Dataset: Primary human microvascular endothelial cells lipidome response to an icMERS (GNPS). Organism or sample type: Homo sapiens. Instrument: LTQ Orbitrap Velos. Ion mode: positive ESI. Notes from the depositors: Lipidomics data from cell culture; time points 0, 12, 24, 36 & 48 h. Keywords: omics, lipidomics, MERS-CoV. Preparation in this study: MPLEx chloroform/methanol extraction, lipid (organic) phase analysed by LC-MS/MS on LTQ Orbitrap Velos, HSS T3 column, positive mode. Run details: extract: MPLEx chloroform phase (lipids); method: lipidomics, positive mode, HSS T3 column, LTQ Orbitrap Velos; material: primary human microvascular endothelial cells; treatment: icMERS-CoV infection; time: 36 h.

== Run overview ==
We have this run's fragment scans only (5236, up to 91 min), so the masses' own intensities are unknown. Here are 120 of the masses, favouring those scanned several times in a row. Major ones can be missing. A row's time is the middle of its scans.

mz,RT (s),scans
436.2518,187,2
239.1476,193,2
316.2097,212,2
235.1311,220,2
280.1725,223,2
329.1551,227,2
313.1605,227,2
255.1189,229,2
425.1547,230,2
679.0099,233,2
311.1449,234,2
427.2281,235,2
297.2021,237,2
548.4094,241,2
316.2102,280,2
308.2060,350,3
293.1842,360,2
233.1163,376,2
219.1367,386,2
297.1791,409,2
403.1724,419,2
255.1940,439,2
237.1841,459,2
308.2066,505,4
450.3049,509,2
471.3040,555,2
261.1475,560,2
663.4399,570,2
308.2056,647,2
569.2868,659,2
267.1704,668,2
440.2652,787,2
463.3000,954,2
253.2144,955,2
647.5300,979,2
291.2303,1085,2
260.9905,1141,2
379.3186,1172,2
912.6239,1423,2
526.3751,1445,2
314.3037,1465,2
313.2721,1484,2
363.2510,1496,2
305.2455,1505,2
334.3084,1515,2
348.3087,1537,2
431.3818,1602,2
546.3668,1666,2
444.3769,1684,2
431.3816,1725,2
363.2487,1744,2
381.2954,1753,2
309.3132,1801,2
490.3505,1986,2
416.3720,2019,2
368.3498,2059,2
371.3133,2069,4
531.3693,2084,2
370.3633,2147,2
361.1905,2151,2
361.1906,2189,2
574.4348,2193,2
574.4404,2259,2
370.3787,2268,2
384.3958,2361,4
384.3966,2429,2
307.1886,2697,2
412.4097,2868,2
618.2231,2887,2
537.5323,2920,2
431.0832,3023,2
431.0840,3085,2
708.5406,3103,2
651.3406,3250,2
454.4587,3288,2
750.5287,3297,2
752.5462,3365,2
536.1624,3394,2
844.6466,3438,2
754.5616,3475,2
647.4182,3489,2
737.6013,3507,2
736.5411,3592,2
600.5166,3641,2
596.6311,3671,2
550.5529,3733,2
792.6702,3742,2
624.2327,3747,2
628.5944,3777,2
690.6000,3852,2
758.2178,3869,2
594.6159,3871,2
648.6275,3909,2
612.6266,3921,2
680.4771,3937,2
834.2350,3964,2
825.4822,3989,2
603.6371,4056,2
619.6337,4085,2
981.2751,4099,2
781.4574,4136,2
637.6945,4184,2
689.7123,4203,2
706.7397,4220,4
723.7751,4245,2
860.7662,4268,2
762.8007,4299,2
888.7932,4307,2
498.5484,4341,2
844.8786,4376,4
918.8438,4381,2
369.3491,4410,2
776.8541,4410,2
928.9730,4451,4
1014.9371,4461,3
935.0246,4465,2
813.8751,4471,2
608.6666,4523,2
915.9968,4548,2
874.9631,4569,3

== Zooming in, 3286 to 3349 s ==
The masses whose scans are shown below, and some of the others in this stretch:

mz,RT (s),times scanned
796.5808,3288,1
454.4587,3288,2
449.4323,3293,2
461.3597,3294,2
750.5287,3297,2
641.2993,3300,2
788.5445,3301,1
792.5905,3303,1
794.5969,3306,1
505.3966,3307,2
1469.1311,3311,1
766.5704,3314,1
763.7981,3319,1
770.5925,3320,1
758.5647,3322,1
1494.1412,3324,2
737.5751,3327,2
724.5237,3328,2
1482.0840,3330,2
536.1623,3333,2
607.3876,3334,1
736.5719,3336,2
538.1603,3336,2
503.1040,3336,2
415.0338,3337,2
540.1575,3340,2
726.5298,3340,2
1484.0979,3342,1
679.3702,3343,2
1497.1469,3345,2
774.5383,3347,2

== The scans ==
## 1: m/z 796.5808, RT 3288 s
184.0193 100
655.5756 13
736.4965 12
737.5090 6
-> Tentative composition C45H83NO8P+. Much of the strong signal is not assigned to this ion.

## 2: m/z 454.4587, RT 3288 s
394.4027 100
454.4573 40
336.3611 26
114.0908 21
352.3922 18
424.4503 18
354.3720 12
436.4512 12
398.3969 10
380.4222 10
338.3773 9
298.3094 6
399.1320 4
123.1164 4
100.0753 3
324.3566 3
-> The ion is C29H60NO2+.
Fragment ions: 454.4573: C29H60NO2+ (precursor); 436.4512: C29H58NO+ (loss of H2O); 424.4503: C28H58NO+ (loss of CH2O); 398.3969: C25H52NO2+ (loss of C4H8); 394.4027: C26H52NO+ (loss of C3H8O); 380.4222: C26H54N+ (loss of C3H6O2); 354.3720: C23H48NO+; 352.3922: C24H50N+; 338.3773: C23H48N+; 336.3611: C23H46N+; 298.3094: C19H40NO+; 114.0908: C6H12NO+

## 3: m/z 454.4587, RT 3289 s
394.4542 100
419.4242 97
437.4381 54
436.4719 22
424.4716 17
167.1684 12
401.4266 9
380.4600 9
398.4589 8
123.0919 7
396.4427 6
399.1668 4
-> Tentative composition C29H60NO2+.

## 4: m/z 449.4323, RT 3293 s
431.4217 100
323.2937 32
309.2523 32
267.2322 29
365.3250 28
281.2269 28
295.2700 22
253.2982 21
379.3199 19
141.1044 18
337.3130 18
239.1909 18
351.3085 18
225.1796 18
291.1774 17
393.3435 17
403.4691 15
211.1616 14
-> A weak lead: FA 30:2, C30H56O2, [M+H]+. Much of the strong signal is not assigned to this ion.

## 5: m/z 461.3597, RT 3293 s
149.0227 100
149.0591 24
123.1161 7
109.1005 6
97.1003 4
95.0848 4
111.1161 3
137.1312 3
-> The ion is C29H49O4+. Class: Benzene and substituted derivatives.
Fragment ions: 149.0591: C9H9O2+; 149.0227: C8H5O3+; 123.1161: C9H15+; 109.1005: C8H13+; 97.1003: C7H13+

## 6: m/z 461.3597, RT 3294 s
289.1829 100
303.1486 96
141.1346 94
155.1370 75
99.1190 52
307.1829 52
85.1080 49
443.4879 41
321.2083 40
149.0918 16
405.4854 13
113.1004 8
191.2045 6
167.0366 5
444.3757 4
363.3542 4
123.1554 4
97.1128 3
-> The ion is C29H49O4+. This scan alone may not settle the call. Much of the strong signal is not assigned to this ion.

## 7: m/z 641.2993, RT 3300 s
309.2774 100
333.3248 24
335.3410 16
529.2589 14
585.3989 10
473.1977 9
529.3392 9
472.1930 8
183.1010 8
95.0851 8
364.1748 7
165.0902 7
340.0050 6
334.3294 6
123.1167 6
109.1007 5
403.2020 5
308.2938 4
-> Low-mass fragments fit 123.1167 C9H15+, 109.1007 C8H13+, 95.0851 C7H11+. No formula scored well. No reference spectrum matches.

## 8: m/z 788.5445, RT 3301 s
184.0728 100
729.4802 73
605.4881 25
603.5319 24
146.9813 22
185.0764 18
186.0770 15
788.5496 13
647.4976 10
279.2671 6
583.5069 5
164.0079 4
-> Probably PS 36:2, C42H78NO10P, as [M+H]+.
Fragment ions: 647.4976: C36H72O7P+; 603.5319: C39H71O4+; 583.5069: C39H67O3+; 279.2671: C19H35O+; 184.0728: C5H15NO4P+

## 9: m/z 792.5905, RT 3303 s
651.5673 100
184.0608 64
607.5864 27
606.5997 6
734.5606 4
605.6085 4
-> Tentative composition C46H83NO7P+.
Fragment ions: 651.5673: C44H75O3+

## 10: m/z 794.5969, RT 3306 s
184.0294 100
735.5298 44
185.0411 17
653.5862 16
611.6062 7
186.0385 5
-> A weak lead: PC 38:3, C46H86NO8P, [M+H-H2O]+. This scan alone may not settle the call.
Fragment ions: 735.5298: C43H76O7P+ (loss of C3H9N); 653.5862: C44H77O3+

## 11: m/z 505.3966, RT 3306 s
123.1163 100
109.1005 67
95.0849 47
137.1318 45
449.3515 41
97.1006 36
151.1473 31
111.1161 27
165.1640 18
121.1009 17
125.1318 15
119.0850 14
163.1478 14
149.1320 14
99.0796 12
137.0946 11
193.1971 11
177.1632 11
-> Candidate ion formulas, none certain: C30H53N2O4+ 0.70. Top candidate: [M+H]+ of C30H52N2O4. Assuming C30H53N2O4+: peaks explained: 177.1632 C13H21+, 165.1640 C12H21+, 163.1478 C12H19+, 151.1473 C11H19+, 149.1320 C11H17+, 137.1318 C10H17+, 137.0946 C9H13O+, 125.1318 C9H17+, 123.1163 C9H15+, 121.1009 C9H13+, 119.0850 C9H11+, 111.1161 C8H15+, 109.1005 C8H13+, 99.0796 C6H11O+, 97.1006 C7H13+, 95.0849 C7H11+. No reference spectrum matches.

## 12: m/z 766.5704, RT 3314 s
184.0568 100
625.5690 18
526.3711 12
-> Tentative composition C44H81NO7P+.

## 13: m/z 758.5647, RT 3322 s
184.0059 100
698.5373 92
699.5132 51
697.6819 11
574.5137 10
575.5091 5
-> A weak lead: PC 34:2, C42H80NO8P, [M+H]+. This scan alone may not settle the call.
Fragment ions: 699.5132: C39H74NO7P+•

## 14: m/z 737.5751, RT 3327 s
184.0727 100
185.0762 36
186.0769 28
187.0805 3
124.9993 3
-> Tentative composition C39H82N2O8P+. This scan alone may not settle the call.
Fragment ions: 186.0769: C11H10N2O+•; 184.0727: C5H15NO4P+

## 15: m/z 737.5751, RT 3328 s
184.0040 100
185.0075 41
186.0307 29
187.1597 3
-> Tentative composition C39H82N2O8P+. This scan alone may not settle the call.

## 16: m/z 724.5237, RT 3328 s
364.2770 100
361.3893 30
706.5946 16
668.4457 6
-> Tentative composition C41H75NO7P+. This scan alone may not settle the call.

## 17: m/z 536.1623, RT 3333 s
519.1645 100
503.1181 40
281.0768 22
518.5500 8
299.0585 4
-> Likely siloxane background ion. This scan alone may not settle the call.

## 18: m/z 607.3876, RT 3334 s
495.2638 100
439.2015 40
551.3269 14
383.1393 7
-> Ion C38H56O4P+, likely [M+H]+ of C38H55O4P; structure open.
Fragment ions: 551.3269: C34H48O4P+ (loss of C4H8); 495.2638: C30H40O4P+; 439.2015: C26H32O4P+; 383.1393: C22H24O4P+
Chance of each structure for C38H55O4P [M+H]+: CC(C)(C)c1ccc(OP(=O)(Oc2ccc(C(C)(C)C)cc2C(C)(C)C)Oc2ccc(C(C)(C)C)cc2C(C)(C)C)cc1 (in silico) 16%; (2-tert-butylphenyl) bis(2,4-ditert-butylphenyl) phosphate, CC(C)(C)c1ccc(OP(=O)(Oc2ccccc2C(C)(C)C)Oc2ccc(C(C)(C)C)cc2C(C)(C)C)c(C(C)(C)C)c1 4%; something else 80%

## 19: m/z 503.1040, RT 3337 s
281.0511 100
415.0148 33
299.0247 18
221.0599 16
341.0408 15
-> Likely siloxane background ion. This scan alone may not settle the call.

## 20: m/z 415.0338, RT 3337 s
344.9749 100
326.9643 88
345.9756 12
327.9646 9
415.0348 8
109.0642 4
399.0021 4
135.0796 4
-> Likely inorganic or metal-containing ion.

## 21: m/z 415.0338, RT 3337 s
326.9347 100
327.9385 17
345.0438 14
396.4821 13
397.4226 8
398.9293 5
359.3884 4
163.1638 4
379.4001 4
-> Likely inorganic or metal-containing ion. This scan alone may not settle the call.

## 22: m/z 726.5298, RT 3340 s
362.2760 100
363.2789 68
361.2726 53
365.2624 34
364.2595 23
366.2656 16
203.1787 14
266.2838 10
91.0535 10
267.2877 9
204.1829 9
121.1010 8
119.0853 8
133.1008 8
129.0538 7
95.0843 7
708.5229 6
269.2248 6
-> Tentative composition C41H75NO7P+. The selected precursor is its M+2 isotope peak.

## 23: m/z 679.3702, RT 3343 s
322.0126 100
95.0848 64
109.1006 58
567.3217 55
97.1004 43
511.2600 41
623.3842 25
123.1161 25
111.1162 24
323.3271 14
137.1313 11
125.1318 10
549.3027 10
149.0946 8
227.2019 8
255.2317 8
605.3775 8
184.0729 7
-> Low-mass fragments fit 137.1313 C10H17+, 125.1318 C9H17+, 123.1161 C9H15+, 111.1162 C8H15+, 109.1006 C8H13+, 97.1004 C7H13+, 95.0848 C7H11+. No formula scored well. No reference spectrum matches.

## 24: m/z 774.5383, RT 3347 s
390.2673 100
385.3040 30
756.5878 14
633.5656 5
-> The ion is C45H77NO7P+. Class: Glycerophospholipids. This scan alone may not settle the call.

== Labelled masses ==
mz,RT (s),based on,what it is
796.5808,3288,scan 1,tentatively C45H83NO8P+ (the spectrum may be mixed)
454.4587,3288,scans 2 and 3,C29H60NO2+
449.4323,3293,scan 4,"tentatively FA 30:2, C30H56O2 [M+H]+ (the spectrum may be mixed)"
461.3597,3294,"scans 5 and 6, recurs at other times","C29H49O4+ (perhaps background, or a peak's tail)"
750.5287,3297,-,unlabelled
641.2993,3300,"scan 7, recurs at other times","unlabelled (perhaps background, or a peak's tail)"
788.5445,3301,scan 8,"likely PS 36:2, C42H78NO10P [M+H]+"
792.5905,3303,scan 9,tentatively C46H83NO7P+
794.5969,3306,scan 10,"tentatively PC 38:3, C46H86NO8P [M+H-H2O]+"
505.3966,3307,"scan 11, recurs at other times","unlabelled (perhaps background, or a peak's tail)"
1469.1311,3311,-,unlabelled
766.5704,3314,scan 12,tentatively C44H81NO7P+
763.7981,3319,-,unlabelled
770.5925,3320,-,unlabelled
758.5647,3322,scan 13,"tentatively PC 34:2, C42H80NO8P [M+H]+"
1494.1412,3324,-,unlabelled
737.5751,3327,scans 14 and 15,tentatively C39H82N2O8P+
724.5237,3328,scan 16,tentatively C41H75NO7P+
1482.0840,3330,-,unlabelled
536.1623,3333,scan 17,probably a siloxane background ion
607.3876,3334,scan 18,probably C38H55O4P [M+H]+
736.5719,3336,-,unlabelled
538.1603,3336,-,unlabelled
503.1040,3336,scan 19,probably a siloxane background ion
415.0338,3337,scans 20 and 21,probably an inorganic or metal-containing ion
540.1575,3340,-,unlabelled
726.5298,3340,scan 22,perhaps an isotope peak of C41H75NO7P+
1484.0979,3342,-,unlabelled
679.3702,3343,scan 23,unlabelled
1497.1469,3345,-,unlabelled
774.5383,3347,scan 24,probably C45H77NO7P+